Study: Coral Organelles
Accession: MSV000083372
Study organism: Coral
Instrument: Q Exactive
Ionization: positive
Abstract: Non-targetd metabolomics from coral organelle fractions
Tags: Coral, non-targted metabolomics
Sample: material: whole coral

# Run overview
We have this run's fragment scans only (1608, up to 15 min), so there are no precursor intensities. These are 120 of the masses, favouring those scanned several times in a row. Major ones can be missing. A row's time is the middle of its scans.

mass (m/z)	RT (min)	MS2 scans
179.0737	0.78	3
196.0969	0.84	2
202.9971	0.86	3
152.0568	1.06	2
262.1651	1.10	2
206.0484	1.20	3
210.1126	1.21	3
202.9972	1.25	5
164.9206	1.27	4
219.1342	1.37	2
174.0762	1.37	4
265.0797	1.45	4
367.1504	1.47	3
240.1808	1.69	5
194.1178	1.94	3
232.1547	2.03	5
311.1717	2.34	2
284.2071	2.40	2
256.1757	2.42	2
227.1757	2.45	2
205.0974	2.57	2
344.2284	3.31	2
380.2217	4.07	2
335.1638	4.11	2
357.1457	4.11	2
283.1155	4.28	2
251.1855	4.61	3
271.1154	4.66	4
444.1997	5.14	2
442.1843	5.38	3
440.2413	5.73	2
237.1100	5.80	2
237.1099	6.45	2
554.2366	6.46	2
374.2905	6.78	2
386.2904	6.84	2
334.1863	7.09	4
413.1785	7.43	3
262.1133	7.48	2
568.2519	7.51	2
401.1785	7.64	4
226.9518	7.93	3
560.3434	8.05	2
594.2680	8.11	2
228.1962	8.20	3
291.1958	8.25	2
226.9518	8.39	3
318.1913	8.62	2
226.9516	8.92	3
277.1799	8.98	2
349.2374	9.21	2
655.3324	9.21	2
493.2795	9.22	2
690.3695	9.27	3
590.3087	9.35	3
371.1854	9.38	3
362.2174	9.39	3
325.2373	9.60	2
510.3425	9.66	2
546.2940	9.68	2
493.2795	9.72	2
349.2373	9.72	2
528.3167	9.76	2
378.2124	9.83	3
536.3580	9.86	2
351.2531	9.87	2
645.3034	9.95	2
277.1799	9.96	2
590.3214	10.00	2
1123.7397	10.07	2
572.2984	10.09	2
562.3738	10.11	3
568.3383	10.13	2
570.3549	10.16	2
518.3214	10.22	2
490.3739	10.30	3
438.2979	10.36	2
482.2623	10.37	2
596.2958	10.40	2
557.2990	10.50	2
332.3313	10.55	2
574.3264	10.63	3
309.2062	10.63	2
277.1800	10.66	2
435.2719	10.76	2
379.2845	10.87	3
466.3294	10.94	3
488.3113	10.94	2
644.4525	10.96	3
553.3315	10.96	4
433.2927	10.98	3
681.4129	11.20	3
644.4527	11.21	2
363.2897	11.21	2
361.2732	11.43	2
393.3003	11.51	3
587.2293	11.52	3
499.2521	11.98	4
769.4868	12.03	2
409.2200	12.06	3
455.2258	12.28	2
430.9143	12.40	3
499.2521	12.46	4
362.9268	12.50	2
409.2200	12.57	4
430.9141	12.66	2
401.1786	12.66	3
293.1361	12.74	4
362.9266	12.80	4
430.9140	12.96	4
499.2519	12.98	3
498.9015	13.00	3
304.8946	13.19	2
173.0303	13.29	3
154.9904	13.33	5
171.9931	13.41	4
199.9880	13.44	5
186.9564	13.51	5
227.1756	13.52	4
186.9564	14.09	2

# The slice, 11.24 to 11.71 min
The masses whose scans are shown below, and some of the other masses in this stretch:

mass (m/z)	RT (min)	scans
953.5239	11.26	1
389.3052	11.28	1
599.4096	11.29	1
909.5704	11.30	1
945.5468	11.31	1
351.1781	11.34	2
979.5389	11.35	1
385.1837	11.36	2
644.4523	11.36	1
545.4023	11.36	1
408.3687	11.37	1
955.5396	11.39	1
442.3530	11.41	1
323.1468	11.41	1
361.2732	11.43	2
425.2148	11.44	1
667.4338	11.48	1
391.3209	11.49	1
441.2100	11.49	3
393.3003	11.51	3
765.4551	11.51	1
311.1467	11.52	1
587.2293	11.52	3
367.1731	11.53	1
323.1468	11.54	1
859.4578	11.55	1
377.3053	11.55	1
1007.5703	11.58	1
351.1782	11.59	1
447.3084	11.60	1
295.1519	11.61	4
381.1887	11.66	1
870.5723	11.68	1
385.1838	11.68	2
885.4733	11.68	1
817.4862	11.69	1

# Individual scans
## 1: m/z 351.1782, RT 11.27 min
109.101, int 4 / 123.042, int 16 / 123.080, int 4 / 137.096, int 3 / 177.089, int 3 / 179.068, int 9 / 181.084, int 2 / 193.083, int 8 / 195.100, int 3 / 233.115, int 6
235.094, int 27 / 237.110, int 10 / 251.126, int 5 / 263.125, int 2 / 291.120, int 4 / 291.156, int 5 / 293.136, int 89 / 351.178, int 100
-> Likely formula C17H28O6 ([M+Na]+, ion C17H28NaO6+).
Peaks: 351.178 C17H28NaO6+ precursor; 293.136 C14H22NaO5+ loss of C3H6O; 291.156 C15H24NaO4+ loss of C2H4O2; 291.120 C14H20NaO5+ loss of C3H8O; 251.126 C12H20NaO4+ loss of C5H8O2; 237.110 C11H18NaO4+ loss of C6H10O2; 235.094 C11H16NaO4+ loss of C6H12O2; 233.115 C12H18NaO3+ loss of C5H10O3; 193.083 C9H14NaO3+ loss of C8H14O3; 179.068 C8H12NaO3+ loss of C9H16O3; 123.080 C8H11O+; 123.042 C5H8NaO2+; 109.101 C8H13+

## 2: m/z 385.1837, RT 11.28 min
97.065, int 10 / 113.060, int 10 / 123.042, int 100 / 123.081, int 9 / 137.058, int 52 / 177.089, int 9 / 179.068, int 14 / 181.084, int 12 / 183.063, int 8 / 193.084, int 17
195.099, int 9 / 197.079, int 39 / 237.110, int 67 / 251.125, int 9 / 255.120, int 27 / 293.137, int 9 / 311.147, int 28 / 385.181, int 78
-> Best ion formula, uncertain: C17H30NaO8+.
Peaks: 385.181 C17H30NaO8+ precursor; 311.147 C14H24NaO6+ loss of C3H6O2; 293.137 C14H22NaO5+ loss of C3H8O3; 255.120 C11H20NaO5+ loss of C6H10O3; 251.125 C12H20NaO4+ loss of C5H10O4; 237.110 C11H18NaO4+ loss of C6H12O4; 197.079 C8H14NaO4+ loss of C9H16O4; 195.099 C9H16NaO3+ loss of C8H14O5; 193.084 C9H14NaO3+ loss of C8H16O5; 183.063 C7H12NaO4+; 181.084 C8H14NaO3+; 179.068 C8H12NaO3+; 177.089 C9H14NaO2+; 137.058 C6H10NaO2+; 123.081 C8H11O+; 123.042 C5H8NaO2+; 113.060 C6H9O2+; 97.065 C6H9O+

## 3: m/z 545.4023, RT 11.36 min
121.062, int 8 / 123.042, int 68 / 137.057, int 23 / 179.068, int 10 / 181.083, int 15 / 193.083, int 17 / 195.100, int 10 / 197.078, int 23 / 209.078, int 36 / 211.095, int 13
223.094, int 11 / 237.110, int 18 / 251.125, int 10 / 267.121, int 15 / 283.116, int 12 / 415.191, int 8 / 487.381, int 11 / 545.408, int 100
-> Ranked ion formulas (unconfirmed): C28H58NaO8+ 0.19.

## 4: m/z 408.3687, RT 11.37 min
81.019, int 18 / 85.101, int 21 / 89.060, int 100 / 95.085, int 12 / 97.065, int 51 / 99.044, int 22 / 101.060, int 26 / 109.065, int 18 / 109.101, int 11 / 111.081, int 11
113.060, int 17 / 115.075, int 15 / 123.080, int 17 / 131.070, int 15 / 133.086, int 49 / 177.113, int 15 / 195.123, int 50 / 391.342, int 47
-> Best ion formula, uncertain: C22H50NO5+.
Peaks: 391.342 C22H47O5+ loss of NH3; 195.123 C8H19O5+; 131.070 C6H11O3+; 123.080 C8H11O+; 115.075 C6H11O2+; 113.060 C6H9O2+; 111.081 C7H11O+; 109.101 C8H13+; 109.065 C7H9O+; 101.060 C5H9O2+; 99.044 C5H7O2+; 97.065 C6H9O+; 95.085 C7H11+; 85.101 C6H13+
Possible structures for C22H46O5 [M+NH4]+ (probability): 2-[2-[2-(2-tetradecoxyethoxy)ethoxy]ethoxy]ethanol, CCCCCCCCCCCCCCOCCOCCOCCOCCO 39%; something else 61%

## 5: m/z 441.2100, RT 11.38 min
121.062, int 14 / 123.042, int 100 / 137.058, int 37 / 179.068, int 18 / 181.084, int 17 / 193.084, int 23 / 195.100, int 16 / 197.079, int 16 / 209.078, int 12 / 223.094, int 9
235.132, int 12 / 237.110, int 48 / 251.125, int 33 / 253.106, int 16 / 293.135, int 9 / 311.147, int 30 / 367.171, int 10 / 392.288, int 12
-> Likely formula C20H34O9 ([M+Na]+, ion C20H34NaO9+).
Peaks: 311.147 C14H24NaO6+ loss of C6H10O3; 293.135 C14H22NaO5+ loss of C6H12O4; 253.106 C11H18NaO5+ loss of C9H16O4; 251.125 C12H20NaO4+ loss of C8H14O5; 237.110 C11H18NaO4+; 223.094 C10H16NaO4+; 209.078 C9H14NaO4+; 197.079 C8H14NaO4+; 195.100 C9H16NaO3+; 193.084 C9H14NaO3+; 181.084 C8H14NaO3+; 179.068 C8H12NaO3+; 137.058 C6H10NaO2+; 123.042 C5H8NaO2+; 121.062 C6H10NaO+

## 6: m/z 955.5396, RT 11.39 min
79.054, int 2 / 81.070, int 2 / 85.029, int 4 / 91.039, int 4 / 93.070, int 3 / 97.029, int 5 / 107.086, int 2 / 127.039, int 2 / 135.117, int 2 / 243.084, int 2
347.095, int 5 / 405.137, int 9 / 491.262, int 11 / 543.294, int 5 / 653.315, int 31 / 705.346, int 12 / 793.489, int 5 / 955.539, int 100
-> Precursor loses C6H10O5 to 793.489. Fragments with one fitting formula: 135.117 C10H15+, 127.039 C6H7O3+, 107.086 C8H11+, 97.029 C5H5O2+, 93.070 C7H9+, 91.039 C3H7O3+, 85.029 C4H5O2+, 81.070 C6H9+, 79.054 C6H7+.

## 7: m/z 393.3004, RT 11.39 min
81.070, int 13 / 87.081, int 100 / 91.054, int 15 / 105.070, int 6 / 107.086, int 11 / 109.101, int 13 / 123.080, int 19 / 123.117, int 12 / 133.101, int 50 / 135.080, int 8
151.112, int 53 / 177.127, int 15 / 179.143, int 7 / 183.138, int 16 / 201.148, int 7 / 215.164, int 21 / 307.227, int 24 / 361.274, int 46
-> Composition C24H41O4+; not identified further.
Peaks: 361.274 C23H37O3+ loss of CH4O; 307.227 C19H31O3+ loss of C5H10O; 215.164 C12H23O3+ loss of C12H18O; 201.148 C11H21O3+ loss of C13H20O; 183.138 C11H19O2+; 179.143 C12H19O+; 177.127 C12H17O+; 151.112 C10H15O+; 135.080 C9H11O+; 133.101 C10H13+; 123.117 C9H15+; 123.080 C8H11O+; 109.101 C8H13+; 107.086 C8H11+; 105.070 C8H9+; 91.054 C7H7+; 87.081 C5H11O+; 81.070 C6H9+

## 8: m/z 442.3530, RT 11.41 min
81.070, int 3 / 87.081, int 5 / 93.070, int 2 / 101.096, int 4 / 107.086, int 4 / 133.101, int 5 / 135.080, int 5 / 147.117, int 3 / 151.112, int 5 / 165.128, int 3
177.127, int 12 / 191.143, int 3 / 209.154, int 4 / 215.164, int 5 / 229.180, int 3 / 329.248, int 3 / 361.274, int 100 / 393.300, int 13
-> Composition C25H48NO5+; not identified further.
Peaks: 393.300 C24H41O4+; 361.274 C23H37O3+; 215.164 C12H23O3+; 177.127 C12H17O+; 151.112 C10H15O+; 135.080 C9H11O+; 133.101 C10H13+; 101.096 C6H13O+; 87.081 C5H11O+

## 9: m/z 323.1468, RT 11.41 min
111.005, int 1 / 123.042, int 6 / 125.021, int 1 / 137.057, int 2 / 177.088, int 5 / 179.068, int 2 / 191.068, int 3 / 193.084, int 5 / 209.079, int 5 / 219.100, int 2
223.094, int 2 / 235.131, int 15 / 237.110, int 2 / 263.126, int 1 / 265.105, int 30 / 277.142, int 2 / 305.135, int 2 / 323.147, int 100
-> Likely formula C15H24O6 ([M+Na]+, ion C15H24NaO6+).
Peaks: 323.147 C15H24NaO6+ precursor; 305.135 C15H22NaO5+ loss of H2O; 277.142 C14H22NaO4+ loss of CH2O2; 265.105 C12H18NaO5+ loss of C3H6O; 263.126 C13H20NaO4+ loss of C2H4O2; 237.110 C11H18NaO4+ loss of C4H6O2; 235.131 C12H20NaO3+ loss of C3H4O3; 223.094 C10H16NaO4+ loss of C5H8O2; 219.100 C11H16NaO3+ loss of C4H8O3; 209.079 C9H14NaO4+ loss of C6H10O2; 193.084 C9H14NaO3+ loss of C6H10O3; 191.068 C9H12NaO3+ loss of C6H12O3; 179.068 C8H12NaO3+ loss of C7H12O3; 177.088 C9H14NaO2+ loss of C6H10O4; 137.057 C6H10NaO2+ loss of C9H14O4; 123.042 C5H8NaO2+; 111.005 C3H4NaO3+

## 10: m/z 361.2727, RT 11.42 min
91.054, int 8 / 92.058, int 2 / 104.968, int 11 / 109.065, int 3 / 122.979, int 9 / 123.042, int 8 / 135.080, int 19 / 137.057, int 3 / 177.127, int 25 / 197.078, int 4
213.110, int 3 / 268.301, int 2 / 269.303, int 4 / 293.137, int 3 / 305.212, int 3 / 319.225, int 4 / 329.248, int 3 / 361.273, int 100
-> Best ion formula, uncertain: C23H37O3+. A better scan would help confirm this.
Peaks: 361.273 C23H37O3+ precursor; 329.248 C22H33O2+ loss of CH4O; 305.212 C19H29O3+ loss of C4H8; 177.127 C12H17O+ loss of C11H20O2; 135.080 C9H11O+; 109.065 C7H9O+; 91.054 C7H7+

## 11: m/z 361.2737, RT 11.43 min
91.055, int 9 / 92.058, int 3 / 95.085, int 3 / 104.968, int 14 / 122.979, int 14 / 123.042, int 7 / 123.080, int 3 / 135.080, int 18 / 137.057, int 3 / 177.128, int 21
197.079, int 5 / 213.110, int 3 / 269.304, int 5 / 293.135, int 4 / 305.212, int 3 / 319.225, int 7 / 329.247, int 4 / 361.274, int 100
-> Composition C23H37O3+; not identified further. A better scan would help confirm this.
Peaks: 361.274 C23H37O3+ precursor; 329.247 C22H33O2+ loss of CH4O; 305.212 C19H29O3+ loss of C4H8; 177.128 C12H17O+ loss of C11H20O2; 135.080 C9H11O+; 123.080 C8H11O+; 95.085 C7H11+; 91.055 C7H7+

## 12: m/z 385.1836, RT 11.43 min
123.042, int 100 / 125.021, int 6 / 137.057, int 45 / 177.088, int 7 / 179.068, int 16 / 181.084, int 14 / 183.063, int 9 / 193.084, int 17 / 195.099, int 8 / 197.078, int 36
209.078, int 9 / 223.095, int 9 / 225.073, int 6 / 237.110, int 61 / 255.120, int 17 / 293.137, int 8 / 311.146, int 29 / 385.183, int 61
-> Best ion formula, uncertain: C17H30NaO8+.
Peaks: 385.183 C17H30NaO8+ precursor; 311.146 C14H24NaO6+ loss of C3H6O2; 293.137 C14H22NaO5+ loss of C3H8O3; 255.120 C11H20NaO5+ loss of C6H10O3; 237.110 C11H18NaO4+ loss of C6H12O4; 225.073 C9H14NaO5+ loss of C8H16O3; 223.095 C10H16NaO4+ loss of C7H14O4; 209.078 C9H14NaO4+ loss of C8H16O4; 197.078 C8H14NaO4+ loss of C9H16O4; 195.099 C9H16NaO3+ loss of C8H14O5; 193.084 C9H14NaO3+ loss of C8H16O5; 183.063 C7H12NaO4+; 181.084 C8H14NaO3+; 179.068 C8H12NaO3+; 177.088 C9H14NaO2+; 137.057 C6H10NaO2+; 125.021 C4H6NaO3+; 123.042 C5H8NaO2+

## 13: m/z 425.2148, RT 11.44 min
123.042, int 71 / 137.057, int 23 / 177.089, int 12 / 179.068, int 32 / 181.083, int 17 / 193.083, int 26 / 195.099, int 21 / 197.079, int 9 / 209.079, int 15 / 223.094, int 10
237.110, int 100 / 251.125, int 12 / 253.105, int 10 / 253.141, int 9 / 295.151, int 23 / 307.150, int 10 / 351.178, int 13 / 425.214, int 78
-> Likely formula C20H34O8 ([M+Na]+, ion C20H34NaO8+).
Peaks: 425.214 C20H34NaO8+ precursor; 351.178 C17H28NaO6+ loss of C3H6O2; 295.151 C14H24NaO5+ loss of C6H10O3; 253.141 C12H22NaO4+ loss of C8H12O4; 253.105 C11H18NaO5+ loss of C9H16O3; 251.125 C12H20NaO4+ loss of C8H14O4; 237.110 C11H18NaO4+ loss of C9H16O4; 223.094 C10H16NaO4+; 209.079 C9H14NaO4+; 197.079 C8H14NaO4+; 195.099 C9H16NaO3+; 193.083 C9H14NaO3+; 181.083 C8H14NaO3+; 179.068 C8H12NaO3+; 177.089 C9H14NaO2+; 137.057 C6H10NaO2+; 123.042 C5H8NaO2+

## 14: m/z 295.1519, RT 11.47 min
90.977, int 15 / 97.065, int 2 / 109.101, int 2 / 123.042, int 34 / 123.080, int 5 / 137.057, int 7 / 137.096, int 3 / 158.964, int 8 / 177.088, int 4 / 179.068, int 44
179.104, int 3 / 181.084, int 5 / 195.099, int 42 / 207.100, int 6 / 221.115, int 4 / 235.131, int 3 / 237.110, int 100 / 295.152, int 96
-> Best ion formula, uncertain: C14H24NaO5+.
Peaks: 295.152 C14H24NaO5+ precursor; 237.110 C11H18NaO4+ loss of C3H6O; 207.100 C10H16NaO3+ loss of C4H8O2; 195.099 C9H16NaO3+ loss of C5H8O2; 181.084 C8H14NaO3+ loss of C6H10O2; 179.068 C8H12NaO3+ loss of C6H12O2; 137.057 C6H10NaO2+ loss of C8H14O3; 123.080 C8H11O+ loss of C6H13NaO4; 123.042 C5H8NaO2+ loss of C9H16O3

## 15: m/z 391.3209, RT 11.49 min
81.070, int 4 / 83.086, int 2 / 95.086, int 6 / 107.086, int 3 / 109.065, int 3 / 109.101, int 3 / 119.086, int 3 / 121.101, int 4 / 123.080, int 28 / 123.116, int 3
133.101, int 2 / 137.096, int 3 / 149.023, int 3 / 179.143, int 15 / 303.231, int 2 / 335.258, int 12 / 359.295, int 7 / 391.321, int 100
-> Composition C25H43O3+; not identified further.
Peaks: 391.321 C25H43O3+ precursor; 359.295 C24H39O2+ loss of CH4O; 335.258 C21H35O3+ loss of C4H8; 303.231 C20H31O2+ loss of C5H12O; 179.143 C12H19O+; 137.096 C9H13O+; 133.101 C10H13+; 123.116 C9H15+; 123.080 C8H11O+; 121.101 C9H13+; 119.086 C9H11+; 109.101 C8H13+; 109.065 C7H9O+; 107.086 C8H11+; 95.086 C7H11+; 83.086 C6H11+; 81.070 C6H9+

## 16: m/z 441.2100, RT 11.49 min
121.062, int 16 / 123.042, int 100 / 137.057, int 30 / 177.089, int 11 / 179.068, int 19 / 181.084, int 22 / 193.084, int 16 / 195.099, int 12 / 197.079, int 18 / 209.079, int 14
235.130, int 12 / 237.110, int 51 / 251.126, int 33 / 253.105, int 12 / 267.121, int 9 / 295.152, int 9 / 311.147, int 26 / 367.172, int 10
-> Likely formula C20H34O9 ([M+Na]+, ion C20H34NaO9+).
Peaks: 367.172 C17H28NaO7+ loss of C3H6O2; 311.147 C14H24NaO6+ loss of C6H10O3; 295.152 C14H24NaO5+ loss of C6H10O4; 267.121 C12H20NaO5+ loss of C8H14O4; 253.105 C11H18NaO5+ loss of C9H16O4; 251.126 C12H20NaO4+ loss of C8H14O5; 237.110 C11H18NaO4+; 235.130 C12H20NaO3+; 209.079 C9H14NaO4+; 197.079 C8H14NaO4+; 195.099 C9H16NaO3+; 193.084 C9H14NaO3+; 181.084 C8H14NaO3+; 179.068 C8H12NaO3+; 177.089 C9H14NaO2+; 137.057 C6H10NaO2+; 123.042 C5H8NaO2+; 121.062 C6H10NaO+

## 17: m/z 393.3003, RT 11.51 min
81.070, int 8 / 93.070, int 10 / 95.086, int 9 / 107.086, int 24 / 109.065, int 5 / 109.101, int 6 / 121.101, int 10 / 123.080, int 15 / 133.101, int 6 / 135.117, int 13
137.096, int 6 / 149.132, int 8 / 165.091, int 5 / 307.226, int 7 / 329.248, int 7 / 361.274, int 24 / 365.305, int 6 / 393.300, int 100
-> Composition C24H41O4+; not identified further.
Peaks: 393.300 C24H41O4+ precursor; 365.305 C23H41O3+ loss of CO; 361.274 C23H37O3+ loss of CH4O; 329.248 C22H33O2+; 307.226 C19H31O3+ loss of C5H10O; 165.091 C10H13O2+; 149.132 C11H17+; 137.096 C9H13O+; 135.117 C10H15+; 133.101 C10H13+; 123.080 C8H11O+; 121.101 C9H13+; 109.101 C8H13+; 109.065 C7H9O+; 107.086 C8H11+; 95.086 C7H11+; 93.070 C7H9+; 81.070 C6H9+

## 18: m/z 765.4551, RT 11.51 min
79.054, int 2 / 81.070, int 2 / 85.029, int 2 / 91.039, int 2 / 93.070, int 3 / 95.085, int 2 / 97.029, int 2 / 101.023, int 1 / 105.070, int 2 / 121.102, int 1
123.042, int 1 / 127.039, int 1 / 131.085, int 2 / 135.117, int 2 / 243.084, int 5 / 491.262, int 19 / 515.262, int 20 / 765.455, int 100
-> Fragments with one fitting formula: 135.117 C10H15+, 131.085 C10H11+, 127.039 C6H7O3+, 121.102 C9H13+, 105.070 C8H9+, 101.023 C4H5O3+, 97.029 C5H5O2+, 95.085 C7H11+, 93.070 C7H9+, 91.039 C3H7O3+, 85.029 C4H5O2+, 81.070 C6H9+, 79.054 C6H7+.

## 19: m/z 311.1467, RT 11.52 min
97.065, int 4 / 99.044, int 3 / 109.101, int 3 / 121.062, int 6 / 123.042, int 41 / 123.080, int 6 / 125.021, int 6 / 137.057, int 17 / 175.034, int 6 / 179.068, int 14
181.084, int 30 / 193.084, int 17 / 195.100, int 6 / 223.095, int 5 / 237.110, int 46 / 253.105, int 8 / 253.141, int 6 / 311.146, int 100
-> Likely formula C14H24O6 ([M+Na]+, ion C14H24NaO6+).
Peaks: 311.146 C14H24NaO6+ precursor; 253.141 C12H22NaO4+ loss of C2H2O2; 253.105 C11H18NaO5+ loss of C3H6O; 237.110 C11H18NaO4+ loss of C3H6O2; 223.095 C10H16NaO4+ loss of C4H8O2; 195.100 C9H16NaO3+ loss of C5H8O3; 193.084 C9H14NaO3+ loss of C5H10O3; 181.084 C8H14NaO3+ loss of C6H10O3; 179.068 C8H12NaO3+ loss of C6H12O3; 137.057 C6H10NaO2+ loss of C8H14O4; 125.021 C4H6NaO3+ loss of C10H18O3; 123.080 C8H11O+ loss of C6H13NaO5; 123.042 C5H8NaO2+ loss of C9H16O4; 121.062 C6H10NaO+ loss of C8H14O5; 109.101 C8H13+; 99.044 C5H7O2+; 97.065 C6H9O+

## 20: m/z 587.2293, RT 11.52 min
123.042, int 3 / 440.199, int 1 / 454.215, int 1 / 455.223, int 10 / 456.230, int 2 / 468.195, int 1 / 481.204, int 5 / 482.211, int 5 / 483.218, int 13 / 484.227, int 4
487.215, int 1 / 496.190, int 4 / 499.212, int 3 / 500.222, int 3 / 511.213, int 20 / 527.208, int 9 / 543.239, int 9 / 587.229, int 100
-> Likely formula C35H30N4O5 ([M+H]+, ion C35H31N4O5+). Class: Tetrapyrroles and derivatives.
Peaks: 587.229 C35H31N4O5+ precursor; 543.239 C34H31N4O3+ loss of CO2; 527.208 C33H27N4O3+ loss of C2H4O2; 511.213 C33H27N4O2+ loss of C2H4O3; 500.222 C34H30NO3+ loss of CHN3O2; 499.212 C32H27N4O2+ loss of C3H4O3; 484.227 C34H30NO2+ loss of CHN3O3; 482.211 C34H28NO2+ loss of CH3N3O3; 481.204 C32H25N4O+ loss of C3H6O4; 468.195 C33H26NO2+ loss of C2H5N3O3
Possible structures for C35H30N4O5 [M+H]+ (probability): C=CC1=C(C)c2cc3[nH]c(c(C=CC(=O)O)c3C)c3c4nc(cc5[nH]c(cc1n2)c(C)c5C=C)C(C)=C4C(=O)C3C(=O)OC 44%; something else 56%

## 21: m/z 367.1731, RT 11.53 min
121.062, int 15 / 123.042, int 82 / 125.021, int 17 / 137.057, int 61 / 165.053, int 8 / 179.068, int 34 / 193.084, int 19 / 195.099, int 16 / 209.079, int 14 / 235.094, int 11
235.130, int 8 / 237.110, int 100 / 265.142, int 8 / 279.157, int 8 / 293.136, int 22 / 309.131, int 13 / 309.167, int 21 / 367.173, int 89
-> Likely formula C17H28O7 ([M+Na]+, ion C17H28NaO7+).
Peaks: 367.173 C17H28NaO7+ precursor; 309.167 C15H26NaO5+ loss of C2H2O2; 309.131 C14H22NaO6+ loss of C3H6O; 293.136 C14H22NaO5+ loss of C3H6O2; 279.157 C14H24NaO4+ loss of C3H4O3; 265.142 C13H22NaO4+ loss of C4H6O3; 237.110 C11H18NaO4+ loss of C6H10O3; 235.130 C12H20NaO3+ loss of C5H8O4; 235.094 C11H16NaO4+ loss of C6H12O3; 209.079 C9H14NaO4+ loss of C8H14O3; 195.099 C9H16NaO3+ loss of C8H12O4; 193.084 C9H14NaO3+ loss of C8H14O4; 179.068 C8H12NaO3+ loss of C9H16O4; 165.053 C7H10NaO3+; 137.057 C6H10NaO2+; 125.021 C4H6NaO3+; 123.042 C5H8NaO2+; 121.062 C6H10NaO+

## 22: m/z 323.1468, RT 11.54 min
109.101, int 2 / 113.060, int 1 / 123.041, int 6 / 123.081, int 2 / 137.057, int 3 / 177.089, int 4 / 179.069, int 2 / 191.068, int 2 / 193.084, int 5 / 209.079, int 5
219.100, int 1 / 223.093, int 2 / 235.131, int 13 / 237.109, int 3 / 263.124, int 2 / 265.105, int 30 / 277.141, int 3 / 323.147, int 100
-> Likely formula C15H24O6 ([M+Na]+, ion C15H24NaO6+).
Peaks: 323.147 C15H24NaO6+ precursor; 277.141 C14H22NaO4+ loss of CH2O2; 265.105 C12H18NaO5+ loss of C3H6O; 237.109 C11H18NaO4+ loss of C4H6O2; 235.131 C12H20NaO3+ loss of C3H4O3; 219.100 C11H16NaO3+ loss of C4H8O3; 209.079 C9H14NaO4+ loss of C6H10O2; 193.084 C9H14NaO3+ loss of C6H10O3; 191.068 C9H12NaO3+ loss of C6H12O3; 179.069 C8H12NaO3+ loss of C7H12O3; 177.089 C9H14NaO2+ loss of C6H10O4; 137.057 C6H10NaO2+ loss of C9H14O4; 123.081 C8H11O+; 123.041 C5H8NaO2+; 113.060 C6H9O2+; 109.101 C8H13+

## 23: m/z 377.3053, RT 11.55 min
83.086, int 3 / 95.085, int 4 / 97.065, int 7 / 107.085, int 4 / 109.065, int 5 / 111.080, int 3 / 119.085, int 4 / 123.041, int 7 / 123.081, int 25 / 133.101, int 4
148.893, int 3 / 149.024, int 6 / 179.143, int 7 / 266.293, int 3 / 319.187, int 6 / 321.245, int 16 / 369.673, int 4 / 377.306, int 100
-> Best ion formula, uncertain: C24H41O3+.
Peaks: 377.306 C24H41O3+ precursor; 179.143 C12H19O+ loss of C12H22O2; 133.101 C10H13+; 123.081 C8H11O+; 119.085 C9H11+; 111.080 C7H11O+; 109.065 C7H9O+; 107.085 C8H11+; 97.065 C6H9O+; 95.085 C7H11+; 83.086 C6H11+
Possible structures for C24H40O3 [M+H]+ (probability): CCCCCc1oc(CCCCCCCCC=CC(=O)OCC)c(C)c1C 13%; CCCCCCC=CC(=O)C1=C(CCC2COC(CC)(CC)O2)CCCC1 6%; C=C(O)CC1CCC(C)C(C(C)=CC=CC(C)CC2(C)OC2CCCC)O1 3%; something else 78%

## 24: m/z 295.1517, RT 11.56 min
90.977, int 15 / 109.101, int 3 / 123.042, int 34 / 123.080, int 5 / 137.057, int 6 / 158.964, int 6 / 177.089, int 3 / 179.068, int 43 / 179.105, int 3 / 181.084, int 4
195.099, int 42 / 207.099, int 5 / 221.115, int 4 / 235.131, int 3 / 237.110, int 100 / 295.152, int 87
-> Best ion formula, uncertain: C14H24NaO5+.
Peaks: 295.152 C14H24NaO5+ precursor; 237.110 C11H18NaO4+ loss of C3H6O; 221.115 C11H18NaO3+ loss of C3H6O2; 207.099 C10H16NaO3+ loss of C4H8O2; 195.099 C9H16NaO3+ loss of C5H8O2; 181.084 C8H14NaO3+ loss of C6H10O2; 179.068 C8H12NaO3+ loss of C6H12O2; 137.057 C6H10NaO2+ loss of C8H14O3; 123.080 C8H11O+ loss of C6H13NaO4; 123.042 C5H8NaO2+ loss of C9H16O3

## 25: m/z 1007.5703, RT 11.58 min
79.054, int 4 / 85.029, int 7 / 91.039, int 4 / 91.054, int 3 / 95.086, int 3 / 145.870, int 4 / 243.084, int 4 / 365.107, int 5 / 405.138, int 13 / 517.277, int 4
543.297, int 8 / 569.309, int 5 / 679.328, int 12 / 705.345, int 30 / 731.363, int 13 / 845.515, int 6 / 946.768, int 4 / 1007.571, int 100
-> Precursor loses C6H10O5 to 845.515. Fragments with one fitting formula: 95.086 C7H11+, 91.054 C7H7+, 91.039 C3H7O3+, 85.029 C4H5O2+, 79.054 C6H7+.

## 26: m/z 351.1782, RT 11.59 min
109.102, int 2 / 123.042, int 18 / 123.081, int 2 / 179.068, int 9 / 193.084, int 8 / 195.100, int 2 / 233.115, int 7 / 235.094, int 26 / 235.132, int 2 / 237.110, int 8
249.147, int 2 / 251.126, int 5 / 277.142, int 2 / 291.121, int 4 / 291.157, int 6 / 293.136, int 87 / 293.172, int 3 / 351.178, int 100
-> Likely formula C17H28O6 ([M+Na]+, ion C17H28NaO6+).
Peaks: 351.178 C17H28NaO6+ precursor; 293.136 C14H22NaO5+ loss of C3H6O; 291.157 C15H24NaO4+ loss of C2H4O2; 291.121 C14H20NaO5+ loss of C3H8O; 251.126 C12H20NaO4+ loss of C5H8O2; 237.110 C11H18NaO4+ loss of C6H10O2; 235.094 C11H16NaO4+ loss of C6H12O2; 233.115 C12H18NaO3+ loss of C5H10O3; 193.084 C9H14NaO3+ loss of C8H14O3; 179.068 C8H12NaO3+ loss of C9H16O3; 123.042 C5H8NaO2+

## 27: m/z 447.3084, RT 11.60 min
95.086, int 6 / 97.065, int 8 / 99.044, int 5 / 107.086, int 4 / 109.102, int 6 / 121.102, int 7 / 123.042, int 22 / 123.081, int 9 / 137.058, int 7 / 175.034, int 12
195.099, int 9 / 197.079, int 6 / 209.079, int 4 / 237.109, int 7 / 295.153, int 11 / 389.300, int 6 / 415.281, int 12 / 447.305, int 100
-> Precursor loses CH4O to 415.281. Fragments with one fitting formula: 123.081 C8H11O+, 121.102 C9H13+, 109.102 C8H13+, 107.086 C8H11+, 99.044 C5H7O2+, 97.065 C6H9O+, 95.086 C7H11+.

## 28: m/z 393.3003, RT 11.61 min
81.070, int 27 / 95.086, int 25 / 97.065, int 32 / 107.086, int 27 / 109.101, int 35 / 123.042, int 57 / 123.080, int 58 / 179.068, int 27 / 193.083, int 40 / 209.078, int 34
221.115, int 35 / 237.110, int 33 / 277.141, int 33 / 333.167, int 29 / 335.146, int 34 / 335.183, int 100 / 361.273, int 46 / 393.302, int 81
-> Composition C24H41O4+; not identified further. A better scan would help confirm this.

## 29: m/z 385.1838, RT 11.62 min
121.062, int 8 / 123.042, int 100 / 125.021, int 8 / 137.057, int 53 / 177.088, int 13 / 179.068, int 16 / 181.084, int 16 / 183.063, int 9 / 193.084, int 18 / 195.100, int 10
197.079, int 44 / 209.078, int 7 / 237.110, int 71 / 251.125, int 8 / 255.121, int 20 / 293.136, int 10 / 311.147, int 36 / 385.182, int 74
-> Best ion formula, uncertain: C17H30NaO8+.
Peaks: 385.182 C17H30NaO8+ precursor; 311.147 C14H24NaO6+ loss of C3H6O2; 293.136 C14H22NaO5+ loss of C3H8O3; 255.121 C11H20NaO5+ loss of C6H10O3; 251.125 C12H20NaO4+ loss of C5H10O4; 237.110 C11H18NaO4+ loss of C6H12O4; 209.078 C9H14NaO4+ loss of C8H16O4; 197.079 C8H14NaO4+ loss of C9H16O4; 195.100 C9H16NaO3+ loss of C8H14O5; 193.084 C9H14NaO3+ loss of C8H16O5; 183.063 C7H12NaO4+; 181.084 C8H14NaO3+; 179.068 C8H12NaO3+; 177.088 C9H14NaO2+; 137.057 C6H10NaO2+; 125.021 C4H6NaO3+; 123.042 C5H8NaO2+; 121.062 C6H10NaO+

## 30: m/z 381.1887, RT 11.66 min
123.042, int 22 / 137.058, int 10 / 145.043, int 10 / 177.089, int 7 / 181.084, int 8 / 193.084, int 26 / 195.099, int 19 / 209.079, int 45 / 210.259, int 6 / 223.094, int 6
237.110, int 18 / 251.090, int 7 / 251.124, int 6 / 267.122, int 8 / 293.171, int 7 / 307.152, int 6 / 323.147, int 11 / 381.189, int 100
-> Likely formula C18H30O7 ([M+Na]+, ion C18H30NaO7+).
Peaks: 381.189 C18H30NaO7+ precursor; 323.147 C15H24NaO6+ loss of C3H6O; 307.152 C15H24NaO5+ loss of C3H6O2; 267.122 C14H19O5+; 251.090 C11H16NaO5+ loss of C7H14O2; 237.110 C11H18NaO4+ loss of C7H12O3; 223.094 C10H16NaO4+ loss of C8H14O3; 209.079 C9H14NaO4+ loss of C9H16O3; 195.099 C9H16NaO3+ loss of C9H14O4; 193.084 C9H14NaO3+ loss of C9H16O4; 181.084 C8H14NaO3+; 177.089 C9H14NaO2+; 137.058 C6H10NaO2+; 123.042 C5H8NaO2+

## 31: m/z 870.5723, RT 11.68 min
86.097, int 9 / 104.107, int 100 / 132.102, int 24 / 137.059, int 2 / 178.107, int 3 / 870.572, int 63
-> Fragments with one fitting formula: 132.102 C6H14NO2+, 104.107 C5H14NO+, 86.097 C5H12N+.

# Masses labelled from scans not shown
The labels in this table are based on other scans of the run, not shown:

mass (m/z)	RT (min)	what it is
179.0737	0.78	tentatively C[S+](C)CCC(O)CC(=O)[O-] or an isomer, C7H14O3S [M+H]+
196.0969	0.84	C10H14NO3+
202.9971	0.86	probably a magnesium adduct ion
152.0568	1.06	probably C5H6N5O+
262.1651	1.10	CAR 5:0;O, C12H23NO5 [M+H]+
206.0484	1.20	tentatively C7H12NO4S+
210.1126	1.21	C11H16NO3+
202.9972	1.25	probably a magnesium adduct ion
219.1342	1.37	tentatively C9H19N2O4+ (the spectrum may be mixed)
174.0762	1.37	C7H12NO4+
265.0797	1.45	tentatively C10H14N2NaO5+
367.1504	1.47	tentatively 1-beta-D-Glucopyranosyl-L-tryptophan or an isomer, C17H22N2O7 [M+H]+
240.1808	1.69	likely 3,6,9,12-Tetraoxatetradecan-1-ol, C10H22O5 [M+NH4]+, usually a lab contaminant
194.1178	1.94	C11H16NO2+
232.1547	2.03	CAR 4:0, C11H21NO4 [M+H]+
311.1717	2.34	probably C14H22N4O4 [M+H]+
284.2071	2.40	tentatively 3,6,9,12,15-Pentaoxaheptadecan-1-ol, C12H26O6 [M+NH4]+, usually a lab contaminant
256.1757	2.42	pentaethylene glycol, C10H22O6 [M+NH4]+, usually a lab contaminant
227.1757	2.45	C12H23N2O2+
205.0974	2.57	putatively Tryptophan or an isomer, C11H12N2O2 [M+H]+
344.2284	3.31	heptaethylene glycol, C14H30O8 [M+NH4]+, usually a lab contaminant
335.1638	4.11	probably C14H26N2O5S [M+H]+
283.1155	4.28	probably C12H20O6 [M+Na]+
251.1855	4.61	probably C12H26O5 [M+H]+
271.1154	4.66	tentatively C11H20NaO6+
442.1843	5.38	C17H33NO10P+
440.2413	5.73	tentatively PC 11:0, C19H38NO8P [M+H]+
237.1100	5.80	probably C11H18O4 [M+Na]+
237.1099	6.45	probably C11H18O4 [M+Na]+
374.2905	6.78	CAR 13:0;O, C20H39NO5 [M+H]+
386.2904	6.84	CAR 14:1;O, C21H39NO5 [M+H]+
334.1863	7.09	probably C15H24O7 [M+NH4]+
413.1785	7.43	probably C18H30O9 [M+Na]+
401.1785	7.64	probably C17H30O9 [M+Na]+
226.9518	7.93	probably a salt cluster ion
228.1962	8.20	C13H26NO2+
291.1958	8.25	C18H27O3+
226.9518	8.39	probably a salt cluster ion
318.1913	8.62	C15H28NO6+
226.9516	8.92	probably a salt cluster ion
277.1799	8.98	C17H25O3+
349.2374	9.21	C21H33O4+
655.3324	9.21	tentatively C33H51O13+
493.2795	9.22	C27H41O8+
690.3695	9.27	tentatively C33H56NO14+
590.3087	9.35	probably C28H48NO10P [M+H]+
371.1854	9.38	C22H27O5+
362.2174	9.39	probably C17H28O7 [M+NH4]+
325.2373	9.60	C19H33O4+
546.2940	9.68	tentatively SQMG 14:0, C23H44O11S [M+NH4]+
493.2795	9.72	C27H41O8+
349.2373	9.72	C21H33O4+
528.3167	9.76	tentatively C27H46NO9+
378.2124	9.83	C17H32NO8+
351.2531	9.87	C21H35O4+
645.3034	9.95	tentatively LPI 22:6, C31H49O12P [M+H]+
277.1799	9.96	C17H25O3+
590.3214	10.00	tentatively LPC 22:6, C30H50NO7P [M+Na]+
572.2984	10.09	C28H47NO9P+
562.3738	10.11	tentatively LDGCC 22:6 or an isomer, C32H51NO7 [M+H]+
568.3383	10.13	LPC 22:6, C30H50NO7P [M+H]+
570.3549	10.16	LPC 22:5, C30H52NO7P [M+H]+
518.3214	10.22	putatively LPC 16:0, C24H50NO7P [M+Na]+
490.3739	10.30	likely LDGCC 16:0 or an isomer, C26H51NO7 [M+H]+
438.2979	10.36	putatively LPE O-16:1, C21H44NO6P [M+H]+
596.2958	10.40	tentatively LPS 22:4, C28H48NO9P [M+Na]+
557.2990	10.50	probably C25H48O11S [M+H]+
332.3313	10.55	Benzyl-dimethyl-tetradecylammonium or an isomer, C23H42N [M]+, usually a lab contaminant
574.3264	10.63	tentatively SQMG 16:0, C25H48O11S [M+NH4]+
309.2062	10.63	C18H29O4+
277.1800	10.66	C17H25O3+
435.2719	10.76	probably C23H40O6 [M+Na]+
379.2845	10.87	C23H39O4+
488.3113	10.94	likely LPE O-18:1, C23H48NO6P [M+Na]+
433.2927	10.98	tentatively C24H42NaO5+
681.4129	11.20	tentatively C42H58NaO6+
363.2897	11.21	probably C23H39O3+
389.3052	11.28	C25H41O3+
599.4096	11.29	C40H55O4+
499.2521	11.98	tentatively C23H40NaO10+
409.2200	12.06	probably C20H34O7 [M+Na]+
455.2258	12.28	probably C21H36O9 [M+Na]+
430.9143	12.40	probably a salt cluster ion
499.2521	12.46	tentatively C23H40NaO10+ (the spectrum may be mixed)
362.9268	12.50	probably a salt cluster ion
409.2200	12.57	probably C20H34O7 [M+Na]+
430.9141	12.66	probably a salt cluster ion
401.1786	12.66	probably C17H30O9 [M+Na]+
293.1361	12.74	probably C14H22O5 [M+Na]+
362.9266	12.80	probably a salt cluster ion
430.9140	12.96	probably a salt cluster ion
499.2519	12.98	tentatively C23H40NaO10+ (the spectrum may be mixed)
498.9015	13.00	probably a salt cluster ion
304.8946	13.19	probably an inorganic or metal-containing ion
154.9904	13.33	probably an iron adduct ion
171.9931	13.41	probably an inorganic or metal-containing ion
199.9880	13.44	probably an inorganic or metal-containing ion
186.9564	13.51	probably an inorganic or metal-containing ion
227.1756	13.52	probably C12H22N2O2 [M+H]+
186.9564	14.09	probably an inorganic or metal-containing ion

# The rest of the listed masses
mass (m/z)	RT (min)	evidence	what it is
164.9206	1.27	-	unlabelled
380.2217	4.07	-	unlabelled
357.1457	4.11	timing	probably [M+Na]+ of the molecule that gives 335.1638 (C14H26N2O5S)
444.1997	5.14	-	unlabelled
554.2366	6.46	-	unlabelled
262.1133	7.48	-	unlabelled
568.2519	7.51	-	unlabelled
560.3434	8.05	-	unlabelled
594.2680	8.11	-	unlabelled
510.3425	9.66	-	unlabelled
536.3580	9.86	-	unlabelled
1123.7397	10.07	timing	probably [2M+H]+ of the molecule that gives 562.3738 (tentatively LDGCC 22:6 or an isomer)
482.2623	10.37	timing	probably [M+2Na-H]+ of the molecule that gives 438.2979 (putatively LPE O-16:1)
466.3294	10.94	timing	probably [M+H]+ of the molecule that gives 488.3113 (likely LPE O-18:1)
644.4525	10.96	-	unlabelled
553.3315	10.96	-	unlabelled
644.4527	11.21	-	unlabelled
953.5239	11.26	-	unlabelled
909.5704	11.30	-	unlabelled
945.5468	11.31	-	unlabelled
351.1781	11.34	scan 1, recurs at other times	probably C17H28O6 [M+Na]+ (perhaps background, or a peak's tail)
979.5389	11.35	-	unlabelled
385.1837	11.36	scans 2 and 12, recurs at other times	tentatively C17H30NaO8+ (perhaps background, or a peak's tail)
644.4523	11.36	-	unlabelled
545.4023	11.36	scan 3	unlabelled
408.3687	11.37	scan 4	tentatively C22H50NO5+
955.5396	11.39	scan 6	unlabelled
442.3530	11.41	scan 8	C25H48NO5+
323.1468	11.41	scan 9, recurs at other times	probably C15H24O6 [M+Na]+ (perhaps background, or a peak's tail)
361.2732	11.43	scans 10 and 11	tentatively C23H37O3+
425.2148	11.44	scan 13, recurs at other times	probably C20H34O8 [M+Na]+ (perhaps background, or a peak's tail)
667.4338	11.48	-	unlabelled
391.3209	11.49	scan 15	C25H43O3+
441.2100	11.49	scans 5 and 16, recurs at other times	probably C20H34O9 [M+Na]+ (perhaps background, or a peak's tail)
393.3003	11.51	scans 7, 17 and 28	C24H41O4+
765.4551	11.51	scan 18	unlabelled
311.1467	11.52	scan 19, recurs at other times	probably C14H24O6 [M+Na]+ (perhaps background, or a peak's tail)
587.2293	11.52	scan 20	probably C35H30N4O5 [M+H]+
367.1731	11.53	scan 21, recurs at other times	probably C17H28O7 [M+Na]+ (perhaps background, or a peak's tail)
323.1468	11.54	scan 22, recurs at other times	probably C15H24O6 [M+Na]+ (perhaps background, or a peak's tail)
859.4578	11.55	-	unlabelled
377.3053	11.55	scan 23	tentatively C24H41O3+
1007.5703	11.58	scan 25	unlabelled
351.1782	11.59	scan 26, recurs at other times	probably C17H28O6 [M+Na]+ (perhaps background, or a peak's tail)
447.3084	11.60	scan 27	unlabelled
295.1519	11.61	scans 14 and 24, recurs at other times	tentatively C14H24NaO5+ (perhaps background, or a peak's tail)
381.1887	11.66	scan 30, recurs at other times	probably C18H30O7 [M+Na]+ (perhaps background, or a peak's tail)
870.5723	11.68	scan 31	unlabelled
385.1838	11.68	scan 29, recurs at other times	tentatively C17H30NaO8+ (perhaps background, or a peak's tail)
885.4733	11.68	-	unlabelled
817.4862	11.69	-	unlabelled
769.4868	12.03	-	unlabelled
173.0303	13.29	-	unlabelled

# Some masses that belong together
- At 4.11 min, 2 masses probably come from one molecule, C14H26N2O5S: 335.1638 [M+H]+ and 357.1457 [M+Na]+.
- At 10.11 min, 2 masses probably come from one molecule, tentatively LDGCC 22:6 or an isomer (C32H51NO7): 562.3738 [M+H]+ and 1123.7397 [2M+H]+.
- At 10.36 min, 2 masses probably come from one molecule, putatively LPE O-16:1 (C21H44NO6P): 438.2979 [M+H]+ and 482.2623 [M+2Na-H]+.
- At 10.94 min, 2 masses probably come from one molecule, likely LPE O-18:1 (C23H48NO6P): 488.3113 [M+Na]+ and 466.3294 [M+H]+.